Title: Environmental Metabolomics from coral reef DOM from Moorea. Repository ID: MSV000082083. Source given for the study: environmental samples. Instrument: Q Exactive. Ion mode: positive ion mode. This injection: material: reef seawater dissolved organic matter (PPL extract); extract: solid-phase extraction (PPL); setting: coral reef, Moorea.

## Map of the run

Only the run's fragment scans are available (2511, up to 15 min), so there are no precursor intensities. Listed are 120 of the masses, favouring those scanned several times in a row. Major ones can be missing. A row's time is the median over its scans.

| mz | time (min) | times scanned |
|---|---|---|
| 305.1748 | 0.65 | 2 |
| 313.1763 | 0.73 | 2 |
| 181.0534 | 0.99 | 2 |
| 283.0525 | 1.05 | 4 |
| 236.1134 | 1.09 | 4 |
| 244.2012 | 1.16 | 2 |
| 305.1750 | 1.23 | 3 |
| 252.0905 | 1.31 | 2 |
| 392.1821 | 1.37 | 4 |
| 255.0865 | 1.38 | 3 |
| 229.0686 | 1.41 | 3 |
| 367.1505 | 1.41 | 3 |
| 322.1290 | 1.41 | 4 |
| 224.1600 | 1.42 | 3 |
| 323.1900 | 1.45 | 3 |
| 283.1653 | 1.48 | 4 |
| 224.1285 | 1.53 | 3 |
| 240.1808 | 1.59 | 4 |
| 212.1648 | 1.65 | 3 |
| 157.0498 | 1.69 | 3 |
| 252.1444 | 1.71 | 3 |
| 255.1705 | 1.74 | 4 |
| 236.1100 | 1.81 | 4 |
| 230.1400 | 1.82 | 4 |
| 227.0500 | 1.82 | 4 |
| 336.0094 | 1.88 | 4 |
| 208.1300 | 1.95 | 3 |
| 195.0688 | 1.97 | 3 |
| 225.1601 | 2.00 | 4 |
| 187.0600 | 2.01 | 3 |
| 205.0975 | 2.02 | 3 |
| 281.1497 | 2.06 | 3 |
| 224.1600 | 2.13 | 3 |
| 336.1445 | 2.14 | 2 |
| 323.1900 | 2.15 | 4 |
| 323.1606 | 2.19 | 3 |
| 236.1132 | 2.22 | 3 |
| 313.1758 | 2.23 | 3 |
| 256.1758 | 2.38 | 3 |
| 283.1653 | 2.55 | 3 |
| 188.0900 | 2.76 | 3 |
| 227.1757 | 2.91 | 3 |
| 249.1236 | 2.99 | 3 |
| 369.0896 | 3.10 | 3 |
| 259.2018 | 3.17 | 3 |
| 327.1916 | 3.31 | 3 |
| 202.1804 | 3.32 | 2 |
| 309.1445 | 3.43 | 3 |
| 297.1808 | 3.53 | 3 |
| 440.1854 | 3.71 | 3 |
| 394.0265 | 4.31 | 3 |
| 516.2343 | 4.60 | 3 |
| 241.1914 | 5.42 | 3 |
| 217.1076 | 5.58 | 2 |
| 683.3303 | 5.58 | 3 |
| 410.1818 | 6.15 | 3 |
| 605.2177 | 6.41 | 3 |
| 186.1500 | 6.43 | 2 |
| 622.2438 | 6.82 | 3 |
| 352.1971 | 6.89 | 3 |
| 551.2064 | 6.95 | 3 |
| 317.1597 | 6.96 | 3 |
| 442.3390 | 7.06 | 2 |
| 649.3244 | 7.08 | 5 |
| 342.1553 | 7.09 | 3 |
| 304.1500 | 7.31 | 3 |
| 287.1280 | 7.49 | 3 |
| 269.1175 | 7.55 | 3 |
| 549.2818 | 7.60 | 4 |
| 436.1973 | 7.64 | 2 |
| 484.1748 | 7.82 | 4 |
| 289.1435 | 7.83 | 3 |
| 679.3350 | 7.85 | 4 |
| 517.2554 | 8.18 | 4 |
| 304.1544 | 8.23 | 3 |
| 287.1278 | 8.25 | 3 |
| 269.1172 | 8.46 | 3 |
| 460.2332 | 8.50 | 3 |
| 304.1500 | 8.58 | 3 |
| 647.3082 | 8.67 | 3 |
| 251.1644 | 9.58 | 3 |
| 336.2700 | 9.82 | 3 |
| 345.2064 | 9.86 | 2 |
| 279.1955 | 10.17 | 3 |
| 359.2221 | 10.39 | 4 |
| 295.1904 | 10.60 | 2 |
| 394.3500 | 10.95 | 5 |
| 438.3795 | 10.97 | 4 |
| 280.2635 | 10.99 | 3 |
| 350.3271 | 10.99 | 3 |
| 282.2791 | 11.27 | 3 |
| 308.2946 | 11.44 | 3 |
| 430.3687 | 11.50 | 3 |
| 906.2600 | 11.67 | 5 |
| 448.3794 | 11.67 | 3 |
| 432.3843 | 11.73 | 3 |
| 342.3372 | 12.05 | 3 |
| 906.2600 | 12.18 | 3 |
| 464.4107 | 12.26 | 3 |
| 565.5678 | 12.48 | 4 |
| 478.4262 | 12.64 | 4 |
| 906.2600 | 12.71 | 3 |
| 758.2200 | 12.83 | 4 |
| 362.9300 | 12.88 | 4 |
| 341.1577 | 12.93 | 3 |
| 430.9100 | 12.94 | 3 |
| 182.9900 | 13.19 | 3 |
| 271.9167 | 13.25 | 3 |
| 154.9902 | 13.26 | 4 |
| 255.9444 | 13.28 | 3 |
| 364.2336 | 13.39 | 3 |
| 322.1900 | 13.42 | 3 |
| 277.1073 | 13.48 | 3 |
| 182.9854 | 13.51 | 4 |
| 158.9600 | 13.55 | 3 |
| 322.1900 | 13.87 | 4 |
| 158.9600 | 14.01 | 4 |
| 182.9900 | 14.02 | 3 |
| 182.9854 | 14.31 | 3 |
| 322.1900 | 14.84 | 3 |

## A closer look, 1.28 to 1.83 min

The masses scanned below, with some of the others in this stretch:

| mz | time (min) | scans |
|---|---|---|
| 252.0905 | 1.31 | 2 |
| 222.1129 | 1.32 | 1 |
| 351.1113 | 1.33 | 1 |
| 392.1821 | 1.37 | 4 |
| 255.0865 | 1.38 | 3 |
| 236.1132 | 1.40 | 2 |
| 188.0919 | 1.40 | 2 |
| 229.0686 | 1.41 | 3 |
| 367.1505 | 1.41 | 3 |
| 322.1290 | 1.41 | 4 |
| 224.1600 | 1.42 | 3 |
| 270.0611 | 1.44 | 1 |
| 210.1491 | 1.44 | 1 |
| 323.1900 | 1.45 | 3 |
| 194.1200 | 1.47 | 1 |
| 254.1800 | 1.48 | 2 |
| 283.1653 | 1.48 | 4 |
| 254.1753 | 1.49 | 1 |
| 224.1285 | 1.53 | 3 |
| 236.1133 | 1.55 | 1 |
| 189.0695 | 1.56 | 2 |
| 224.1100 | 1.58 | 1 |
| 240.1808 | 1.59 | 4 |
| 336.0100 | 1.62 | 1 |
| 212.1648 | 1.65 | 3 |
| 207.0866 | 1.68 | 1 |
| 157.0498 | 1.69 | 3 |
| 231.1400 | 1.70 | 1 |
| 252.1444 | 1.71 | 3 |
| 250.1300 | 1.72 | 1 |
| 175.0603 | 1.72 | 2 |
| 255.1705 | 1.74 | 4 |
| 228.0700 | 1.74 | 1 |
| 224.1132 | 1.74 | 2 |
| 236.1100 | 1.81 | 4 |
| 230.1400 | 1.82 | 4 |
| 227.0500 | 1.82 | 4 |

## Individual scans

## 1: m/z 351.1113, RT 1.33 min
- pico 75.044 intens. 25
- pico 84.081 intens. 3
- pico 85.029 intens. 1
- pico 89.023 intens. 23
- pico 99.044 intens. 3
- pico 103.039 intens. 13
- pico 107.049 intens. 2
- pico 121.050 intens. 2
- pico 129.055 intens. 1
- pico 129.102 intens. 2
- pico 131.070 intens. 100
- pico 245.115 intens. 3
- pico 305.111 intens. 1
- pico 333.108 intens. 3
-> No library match. Tentative formulas, best first: C17H20ClN2O4+, score 0.13. Low-mass fragments fit 131.070 C6H11O3+, 103.039 C4H7O3+, 89.023 C3H5O3+, 75.044 C3H7O2+.

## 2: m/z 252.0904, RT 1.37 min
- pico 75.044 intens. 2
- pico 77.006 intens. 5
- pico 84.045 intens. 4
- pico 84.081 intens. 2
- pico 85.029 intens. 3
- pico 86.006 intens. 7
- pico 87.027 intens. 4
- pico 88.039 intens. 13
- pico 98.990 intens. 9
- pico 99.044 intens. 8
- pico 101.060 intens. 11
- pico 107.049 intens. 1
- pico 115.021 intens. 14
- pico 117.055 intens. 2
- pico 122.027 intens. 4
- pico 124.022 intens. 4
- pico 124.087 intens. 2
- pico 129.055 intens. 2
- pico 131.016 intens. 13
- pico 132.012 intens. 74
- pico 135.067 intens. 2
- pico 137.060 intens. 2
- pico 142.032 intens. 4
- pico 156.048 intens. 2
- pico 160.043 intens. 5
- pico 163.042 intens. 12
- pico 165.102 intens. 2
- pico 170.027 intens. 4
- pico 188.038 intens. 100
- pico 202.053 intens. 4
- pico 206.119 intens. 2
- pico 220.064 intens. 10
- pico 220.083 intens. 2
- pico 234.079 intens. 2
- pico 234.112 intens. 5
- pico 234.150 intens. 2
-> Likely formula C9H17NO5S ([M+H]+, ion C9H18NO5S+). Estimated probability 0.98. Likely class: Carboxylic acids and derivatives.
Fragment ions: 220.064: C8H14NO4S+ (loss of CH4O); 188.038: C7H10NO3S+; 163.042: C6H11O3S+ (loss of C3H7NO2); 160.043: C6H10NO2S+ (loss of C3H8O3); 142.032: C6H8NOS+; 132.012: C4H6NO2S+; 131.016: C5H7O2S+; 115.021: C5H7OS+; 101.060: C5H9O2+; 99.044: C5H7O2+; 98.990: C4H3OS+; 88.039: C3H6NO2+; 86.006: C3H4NS+; 77.006: C2H5OS+

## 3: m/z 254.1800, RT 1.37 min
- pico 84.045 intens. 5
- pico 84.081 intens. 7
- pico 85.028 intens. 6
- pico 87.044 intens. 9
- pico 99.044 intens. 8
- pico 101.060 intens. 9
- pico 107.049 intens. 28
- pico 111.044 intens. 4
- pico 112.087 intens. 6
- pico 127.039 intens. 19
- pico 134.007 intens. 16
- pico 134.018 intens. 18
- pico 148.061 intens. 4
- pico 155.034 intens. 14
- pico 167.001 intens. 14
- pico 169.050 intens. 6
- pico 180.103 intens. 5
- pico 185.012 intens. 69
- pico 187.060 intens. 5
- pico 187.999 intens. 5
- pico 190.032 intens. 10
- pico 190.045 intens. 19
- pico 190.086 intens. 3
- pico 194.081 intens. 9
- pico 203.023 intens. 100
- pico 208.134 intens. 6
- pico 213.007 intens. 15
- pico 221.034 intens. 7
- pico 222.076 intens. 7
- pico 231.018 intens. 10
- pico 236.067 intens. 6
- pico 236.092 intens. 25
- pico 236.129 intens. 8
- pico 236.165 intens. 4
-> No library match. Formula: undetermined.

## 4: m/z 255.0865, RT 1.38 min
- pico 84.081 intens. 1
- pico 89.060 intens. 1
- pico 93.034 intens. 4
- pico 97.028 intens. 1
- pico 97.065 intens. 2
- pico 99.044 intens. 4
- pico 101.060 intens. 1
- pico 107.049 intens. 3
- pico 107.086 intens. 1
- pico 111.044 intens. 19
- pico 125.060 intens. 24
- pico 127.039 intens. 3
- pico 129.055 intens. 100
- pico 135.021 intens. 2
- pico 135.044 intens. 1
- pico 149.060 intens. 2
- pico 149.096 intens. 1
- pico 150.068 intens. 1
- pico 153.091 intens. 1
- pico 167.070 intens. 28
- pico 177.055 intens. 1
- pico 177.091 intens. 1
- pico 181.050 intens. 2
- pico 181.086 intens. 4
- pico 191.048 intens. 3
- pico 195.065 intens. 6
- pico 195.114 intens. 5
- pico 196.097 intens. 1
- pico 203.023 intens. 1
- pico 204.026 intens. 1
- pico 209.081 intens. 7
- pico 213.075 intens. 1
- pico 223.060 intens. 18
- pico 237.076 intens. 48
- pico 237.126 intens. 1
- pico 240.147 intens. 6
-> Likely formula C12H14O6 ([M+H]+, ion C12H15O6+). Estimated probability 0.95.
Fragment ions: 237.076: C12H13O5+ (loss of H2O); 223.060: C11H11O5+ (loss of CH4O); 209.081: C11H13O4+ (loss of CH2O2); 195.065: C10H11O4+ (loss of C2H4O2); 167.070: C9H11O3+ (loss of C3H4O3); 129.055: C6H9O3+; 125.060: C7H9O2+; 111.044: C6H7O2+; 99.044: C5H7O2+; 93.034: C6H5O+

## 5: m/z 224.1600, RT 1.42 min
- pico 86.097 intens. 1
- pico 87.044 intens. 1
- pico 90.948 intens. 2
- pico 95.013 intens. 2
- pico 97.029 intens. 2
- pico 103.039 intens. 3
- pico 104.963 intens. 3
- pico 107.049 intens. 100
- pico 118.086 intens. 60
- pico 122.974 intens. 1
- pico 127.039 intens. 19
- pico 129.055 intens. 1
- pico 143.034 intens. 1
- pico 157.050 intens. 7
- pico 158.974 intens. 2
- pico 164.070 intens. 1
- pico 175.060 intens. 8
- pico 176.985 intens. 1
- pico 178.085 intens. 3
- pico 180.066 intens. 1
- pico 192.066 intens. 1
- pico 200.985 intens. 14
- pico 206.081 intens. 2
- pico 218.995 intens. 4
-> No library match. Formula: undetermined. Low-mass fragments fit 118.086 C5H12NO2+.

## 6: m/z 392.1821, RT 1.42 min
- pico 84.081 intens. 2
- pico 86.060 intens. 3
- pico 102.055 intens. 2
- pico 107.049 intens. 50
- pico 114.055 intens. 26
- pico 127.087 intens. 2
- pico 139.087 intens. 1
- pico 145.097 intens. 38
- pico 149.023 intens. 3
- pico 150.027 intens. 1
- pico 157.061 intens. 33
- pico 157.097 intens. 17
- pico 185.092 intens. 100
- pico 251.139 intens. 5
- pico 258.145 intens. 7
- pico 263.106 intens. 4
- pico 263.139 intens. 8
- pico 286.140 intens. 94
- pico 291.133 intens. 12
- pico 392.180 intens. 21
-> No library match. Tentative formulas, best first: C19H26N3O6+, score 0.83. The first would be C19H25N3O6 as [M+H]+. Assuming C19H26N3O6+: fragment formulas: 291.133 C15H19N2O4+, 286.140 C12H20N3O5+, 263.139 C14H19N2O3+, 258.145 C11H20N3O4+, 251.139 C13H19N2O3+, 185.092 C8H13N2O3+, 157.097 C7H13N2O2+, 157.061 C6H9N2O3+, 145.097 C6H13N2O2+, 114.055 C5H8NO2+, 107.049 C7H7O+.

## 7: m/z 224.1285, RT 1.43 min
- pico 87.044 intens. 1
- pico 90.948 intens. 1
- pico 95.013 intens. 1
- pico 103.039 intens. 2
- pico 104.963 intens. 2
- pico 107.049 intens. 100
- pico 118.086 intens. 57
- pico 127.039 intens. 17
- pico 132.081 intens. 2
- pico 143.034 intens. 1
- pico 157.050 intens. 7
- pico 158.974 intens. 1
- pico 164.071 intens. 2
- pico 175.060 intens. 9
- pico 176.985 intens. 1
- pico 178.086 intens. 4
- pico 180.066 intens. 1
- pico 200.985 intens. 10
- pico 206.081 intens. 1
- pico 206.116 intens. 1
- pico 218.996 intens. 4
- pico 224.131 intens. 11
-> Ion formula C12H18NO3+; adduct and structure open. Estimated probability 0.96.
Fragment ions: 127.039: C6H7O3+ (loss of C6H11N); 118.086: C5H12NO2+; 107.049: C7H7O+

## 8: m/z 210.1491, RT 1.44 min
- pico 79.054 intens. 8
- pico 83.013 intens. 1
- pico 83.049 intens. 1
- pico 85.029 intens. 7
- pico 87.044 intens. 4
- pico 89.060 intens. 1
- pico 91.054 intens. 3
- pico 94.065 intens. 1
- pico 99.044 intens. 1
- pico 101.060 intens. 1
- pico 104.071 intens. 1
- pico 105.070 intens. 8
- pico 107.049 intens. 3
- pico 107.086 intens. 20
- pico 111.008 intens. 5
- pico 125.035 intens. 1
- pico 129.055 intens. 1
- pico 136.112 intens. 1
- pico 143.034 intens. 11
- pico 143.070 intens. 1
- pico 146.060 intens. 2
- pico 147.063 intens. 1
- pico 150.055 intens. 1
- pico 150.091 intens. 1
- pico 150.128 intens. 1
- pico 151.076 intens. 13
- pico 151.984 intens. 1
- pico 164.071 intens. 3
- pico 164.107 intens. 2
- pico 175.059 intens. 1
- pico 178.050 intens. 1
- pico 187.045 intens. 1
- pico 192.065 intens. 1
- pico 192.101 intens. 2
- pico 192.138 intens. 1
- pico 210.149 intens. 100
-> Ion formula C12H20NO2+; adduct and structure open. Estimated probability 0.98.
Fragment ions: 210.149: C12H20NO2+ (precursor); 192.138: C12H18NO+ (loss of H2O); 164.107: C10H14NO+ (loss of C2H6O); 151.076: C9H11O2+ (loss of C3H9N); 150.128: C10H16N+ (loss of C2H4O2); 150.091: C9H12NO+ (loss of C3H8O); 136.112: C9H14N+ (loss of C3H6O2); 107.086: C8H11+; 107.049: C7H7O+; 105.070: C8H9+; 104.071: C4H10NO2+; 101.060: C5H9O2+; 99.044: C5H7O2+; 94.065: C6H8N+; 91.054: C7H7+; 87.044: C4H7O2+; 85.029: C4H5O2+; 83.049: C5H7O+; 83.013: C4H3O2+; 79.054: C6H7+

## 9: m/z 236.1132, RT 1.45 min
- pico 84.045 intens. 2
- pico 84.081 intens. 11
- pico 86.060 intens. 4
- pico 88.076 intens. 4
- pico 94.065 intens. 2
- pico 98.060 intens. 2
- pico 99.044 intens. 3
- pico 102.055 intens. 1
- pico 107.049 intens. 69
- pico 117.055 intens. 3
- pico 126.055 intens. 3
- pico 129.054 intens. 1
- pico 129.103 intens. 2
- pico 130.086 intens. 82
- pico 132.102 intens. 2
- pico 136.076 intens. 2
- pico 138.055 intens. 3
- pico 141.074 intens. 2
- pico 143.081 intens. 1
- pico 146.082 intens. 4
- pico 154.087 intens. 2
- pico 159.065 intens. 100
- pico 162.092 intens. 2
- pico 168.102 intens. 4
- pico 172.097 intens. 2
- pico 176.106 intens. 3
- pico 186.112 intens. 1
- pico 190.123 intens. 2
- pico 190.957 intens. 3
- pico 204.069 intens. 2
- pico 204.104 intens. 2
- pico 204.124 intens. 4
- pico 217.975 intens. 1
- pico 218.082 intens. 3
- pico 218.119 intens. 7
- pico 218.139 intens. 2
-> Ion formula C9H18NO6+; adduct and structure open. Estimated probability 1.00.
Fragment ions: 159.065: C7H11O4+ (loss of C2H7NO2); 107.049: C7H7O+

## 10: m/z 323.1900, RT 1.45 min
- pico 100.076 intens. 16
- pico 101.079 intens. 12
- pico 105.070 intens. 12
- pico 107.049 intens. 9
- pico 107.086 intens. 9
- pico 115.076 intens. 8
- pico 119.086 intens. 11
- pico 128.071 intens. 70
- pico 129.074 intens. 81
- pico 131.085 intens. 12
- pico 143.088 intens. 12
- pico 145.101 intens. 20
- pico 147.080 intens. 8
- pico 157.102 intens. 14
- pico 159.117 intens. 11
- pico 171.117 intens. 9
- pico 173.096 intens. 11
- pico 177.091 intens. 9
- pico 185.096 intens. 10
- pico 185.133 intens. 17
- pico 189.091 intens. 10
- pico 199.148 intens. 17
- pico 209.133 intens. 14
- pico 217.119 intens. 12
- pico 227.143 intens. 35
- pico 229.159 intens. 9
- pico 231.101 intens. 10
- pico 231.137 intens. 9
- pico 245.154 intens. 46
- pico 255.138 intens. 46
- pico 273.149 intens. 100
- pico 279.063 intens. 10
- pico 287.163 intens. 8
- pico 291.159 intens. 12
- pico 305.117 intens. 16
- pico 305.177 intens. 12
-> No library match. Formula: undetermined. Low-mass fragments fit 171.117 C13H15+, 159.117 C12H15+, 157.102 C12H13+, 145.101 C11H13+, 131.085 C10H11+, 119.086 C9H11+, 115.076 C6H11O2+, 107.086 C8H11+, 107.049 C7H7O+, 105.070 C8H9+, 100.076 C5H10NO+.

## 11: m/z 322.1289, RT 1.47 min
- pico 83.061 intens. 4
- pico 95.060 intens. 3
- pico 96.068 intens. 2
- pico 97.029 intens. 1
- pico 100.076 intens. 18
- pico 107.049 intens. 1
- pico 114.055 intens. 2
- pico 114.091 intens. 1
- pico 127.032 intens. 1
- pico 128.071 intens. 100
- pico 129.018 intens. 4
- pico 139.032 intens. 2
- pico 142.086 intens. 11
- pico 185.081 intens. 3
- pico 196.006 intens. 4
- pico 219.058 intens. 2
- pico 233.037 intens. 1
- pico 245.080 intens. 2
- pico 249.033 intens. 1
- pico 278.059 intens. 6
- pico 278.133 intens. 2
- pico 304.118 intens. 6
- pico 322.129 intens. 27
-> Best ion formula, uncertain: C16H20NO6+. Estimated probability 0.55.
Fragment ions: 322.129: C16H20NO6+ (precursor); 304.118: C16H18NO5+ (loss of H2O); 142.086: C7H12NO2+; 128.071: C6H10NO2+; 100.076: C5H10NO+

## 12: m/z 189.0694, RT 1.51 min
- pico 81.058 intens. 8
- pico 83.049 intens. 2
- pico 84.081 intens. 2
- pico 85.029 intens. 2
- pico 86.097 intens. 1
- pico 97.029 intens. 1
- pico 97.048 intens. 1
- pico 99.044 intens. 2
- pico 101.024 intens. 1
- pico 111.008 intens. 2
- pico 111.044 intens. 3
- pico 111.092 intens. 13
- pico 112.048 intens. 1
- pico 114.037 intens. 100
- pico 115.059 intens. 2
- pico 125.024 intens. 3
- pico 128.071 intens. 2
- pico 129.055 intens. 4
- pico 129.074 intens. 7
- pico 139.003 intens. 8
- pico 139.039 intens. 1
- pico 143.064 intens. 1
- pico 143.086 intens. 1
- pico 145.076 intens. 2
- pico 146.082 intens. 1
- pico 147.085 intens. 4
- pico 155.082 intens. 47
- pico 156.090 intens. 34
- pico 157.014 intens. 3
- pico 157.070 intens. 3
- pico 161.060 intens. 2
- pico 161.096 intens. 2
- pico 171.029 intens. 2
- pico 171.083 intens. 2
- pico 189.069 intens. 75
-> Best ion formula, uncertain: C7H13N2O2S+. Estimated probability 0.77.
Fragment ions: 189.069: C7H13N2O2S+ (precursor); 155.082: C7H11N2O2+ (loss of H2S); 114.037: C5H8NS+ (loss of C2H5NO2); 111.092: C6H11N2+ (loss of CH2O2S)

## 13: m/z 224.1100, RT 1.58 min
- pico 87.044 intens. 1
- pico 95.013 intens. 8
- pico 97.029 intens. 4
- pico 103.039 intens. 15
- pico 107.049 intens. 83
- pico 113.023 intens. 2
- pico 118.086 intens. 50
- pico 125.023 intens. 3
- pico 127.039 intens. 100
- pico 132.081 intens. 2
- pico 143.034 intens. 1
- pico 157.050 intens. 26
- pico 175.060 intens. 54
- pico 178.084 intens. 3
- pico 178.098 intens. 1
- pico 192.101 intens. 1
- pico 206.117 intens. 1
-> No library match. Formula: undetermined. Low-mass fragments fit 107.049 C7H7O+.

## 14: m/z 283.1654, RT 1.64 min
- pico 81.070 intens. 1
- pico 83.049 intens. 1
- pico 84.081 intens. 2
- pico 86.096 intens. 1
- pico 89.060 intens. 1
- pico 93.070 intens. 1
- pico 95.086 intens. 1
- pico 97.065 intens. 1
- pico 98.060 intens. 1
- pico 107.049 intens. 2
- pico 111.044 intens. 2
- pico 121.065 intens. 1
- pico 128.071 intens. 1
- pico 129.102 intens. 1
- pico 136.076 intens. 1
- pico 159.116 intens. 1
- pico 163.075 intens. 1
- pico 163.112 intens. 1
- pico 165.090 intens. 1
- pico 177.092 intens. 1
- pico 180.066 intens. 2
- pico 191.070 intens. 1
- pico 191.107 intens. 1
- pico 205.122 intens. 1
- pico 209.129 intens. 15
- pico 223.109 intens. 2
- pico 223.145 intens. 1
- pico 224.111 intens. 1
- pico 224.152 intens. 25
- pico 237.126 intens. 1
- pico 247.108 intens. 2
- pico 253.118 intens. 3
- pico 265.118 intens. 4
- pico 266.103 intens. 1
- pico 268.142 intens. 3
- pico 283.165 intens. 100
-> Best ion formula, uncertain: C14H23N2O4+. Estimated probability 0.55.
Fragment ions: 283.165: C14H23N2O4+ (precursor); 268.142: C13H20N2O4+•; 253.118: C12H17N2O4+ (loss of C2H6); 224.152: C12H20N2O2+•; 223.145: C12H19N2O2+ (loss of C2H4O2); 223.109: C11H15N2O3+ (loss of C3H8O); 209.129: C11H17N2O2+ (loss of C3H6O2); 180.066: C9H10NO3+; 177.092: C11H13O2+; 136.076: C8H10NO+; 111.044: C6H7O2+; 107.049: C7H7O+; 95.086: C7H11+; 84.081: C5H10N+; 81.070: C6H9+

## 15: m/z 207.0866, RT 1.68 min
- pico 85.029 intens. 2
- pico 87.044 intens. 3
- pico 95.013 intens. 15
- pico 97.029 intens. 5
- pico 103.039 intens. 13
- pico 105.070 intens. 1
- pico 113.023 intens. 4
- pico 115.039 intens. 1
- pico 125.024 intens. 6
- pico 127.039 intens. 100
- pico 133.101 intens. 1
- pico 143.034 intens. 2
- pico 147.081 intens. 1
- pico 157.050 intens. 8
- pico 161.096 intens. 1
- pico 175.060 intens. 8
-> Likely formula C8H14O6 ([M+H]+, ion C8H15O6+). Estimated probability 0.89.
Fragment ions: 175.060: C7H11O5+ (loss of CH4O); 157.050: C7H9O4+; 127.039: C6H7O3+; 125.024: C6H5O3+; 103.039: C4H7O3+; 97.029: C5H5O2+; 95.013: C5H3O2+

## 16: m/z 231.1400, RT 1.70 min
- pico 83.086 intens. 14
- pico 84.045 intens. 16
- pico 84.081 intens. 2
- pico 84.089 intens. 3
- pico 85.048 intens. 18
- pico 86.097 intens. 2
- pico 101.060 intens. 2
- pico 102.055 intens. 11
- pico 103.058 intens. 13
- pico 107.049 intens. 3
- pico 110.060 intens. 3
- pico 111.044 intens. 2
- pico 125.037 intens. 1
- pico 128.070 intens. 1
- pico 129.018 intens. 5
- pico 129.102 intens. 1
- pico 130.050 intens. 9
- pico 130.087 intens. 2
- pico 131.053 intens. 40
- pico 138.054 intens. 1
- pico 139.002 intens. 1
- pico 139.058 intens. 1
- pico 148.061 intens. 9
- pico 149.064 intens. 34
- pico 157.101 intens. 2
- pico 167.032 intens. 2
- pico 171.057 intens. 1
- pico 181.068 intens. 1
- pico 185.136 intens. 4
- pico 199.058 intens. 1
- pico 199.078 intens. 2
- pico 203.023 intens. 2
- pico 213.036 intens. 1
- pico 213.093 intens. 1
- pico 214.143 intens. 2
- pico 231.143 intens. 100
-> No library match. Formula: undetermined. Low-mass fragments fit 107.049 C7H7O+, 83.086 C6H11+.

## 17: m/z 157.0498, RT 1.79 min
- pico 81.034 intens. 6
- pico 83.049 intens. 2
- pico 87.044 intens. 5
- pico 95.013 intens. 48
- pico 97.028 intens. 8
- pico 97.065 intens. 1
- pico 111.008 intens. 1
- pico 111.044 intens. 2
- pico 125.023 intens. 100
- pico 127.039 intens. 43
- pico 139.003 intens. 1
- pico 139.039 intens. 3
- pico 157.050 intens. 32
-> Ion formula C7H9O4+; adduct and structure open. Estimated probability 0.99.
Fragment ions: 157.050: C7H9O4+ (precursor); 127.039: C6H7O3+ (loss of CH2O); 125.023: C6H5O3+ (loss of CH4O); 97.028: C5H5O2+ (loss of C2H4O2); 95.013: C5H3O2+ (loss of C2H6O2); 87.044: C4H7O2+ (loss of C3H2O2); 81.034: C5H5O+ (loss of C2H4O3)

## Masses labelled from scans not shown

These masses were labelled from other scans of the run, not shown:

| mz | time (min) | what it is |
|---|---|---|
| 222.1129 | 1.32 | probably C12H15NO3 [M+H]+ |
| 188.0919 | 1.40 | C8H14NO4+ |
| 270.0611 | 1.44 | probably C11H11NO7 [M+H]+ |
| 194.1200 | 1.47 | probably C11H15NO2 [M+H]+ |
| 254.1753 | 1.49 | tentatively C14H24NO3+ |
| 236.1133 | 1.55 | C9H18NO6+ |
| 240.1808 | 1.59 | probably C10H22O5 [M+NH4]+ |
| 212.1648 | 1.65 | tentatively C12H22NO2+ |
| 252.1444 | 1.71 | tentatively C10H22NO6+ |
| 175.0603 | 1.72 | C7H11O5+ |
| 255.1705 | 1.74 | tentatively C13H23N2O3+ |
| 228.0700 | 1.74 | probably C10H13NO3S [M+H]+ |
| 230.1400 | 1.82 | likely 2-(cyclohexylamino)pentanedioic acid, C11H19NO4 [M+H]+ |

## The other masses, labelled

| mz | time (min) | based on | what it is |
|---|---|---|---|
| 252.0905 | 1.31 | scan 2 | probably C9H17NO5S [M+H]+ |
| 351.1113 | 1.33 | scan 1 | no label |
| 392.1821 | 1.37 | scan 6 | no label |
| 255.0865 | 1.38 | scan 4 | probably C12H14O6 [M+H]+ |
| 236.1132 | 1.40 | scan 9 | C9H18NO6+ |
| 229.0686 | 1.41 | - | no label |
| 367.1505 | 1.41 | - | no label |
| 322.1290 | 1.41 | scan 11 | tentatively C16H20NO6+ |
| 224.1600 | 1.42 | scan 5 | no label |
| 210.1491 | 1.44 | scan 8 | C12H20NO2+ |
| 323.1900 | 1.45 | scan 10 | no label |
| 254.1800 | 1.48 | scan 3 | no label |
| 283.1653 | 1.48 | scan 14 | tentatively C14H23N2O4+ |
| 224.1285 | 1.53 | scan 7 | C12H18NO3+ |
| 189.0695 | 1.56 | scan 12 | tentatively C7H13N2O2S+ |
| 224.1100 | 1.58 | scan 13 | no label |
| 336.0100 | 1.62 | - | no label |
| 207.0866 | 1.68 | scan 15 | probably C8H14O6 [M+H]+ |
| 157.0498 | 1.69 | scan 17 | C7H9O4+ |
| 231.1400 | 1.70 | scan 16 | no label |
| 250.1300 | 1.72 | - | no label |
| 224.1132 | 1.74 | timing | probably [M+NH4]+ of the molecule that gives 207.0866 (C8H14O6) |
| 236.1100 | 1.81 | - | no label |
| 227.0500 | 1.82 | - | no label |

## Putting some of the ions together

- At 1.68 min, 2 masses probably come from one molecule, C8H14O6: 207.0866 [M+H]+ and 224.1132 [M+NH4]+.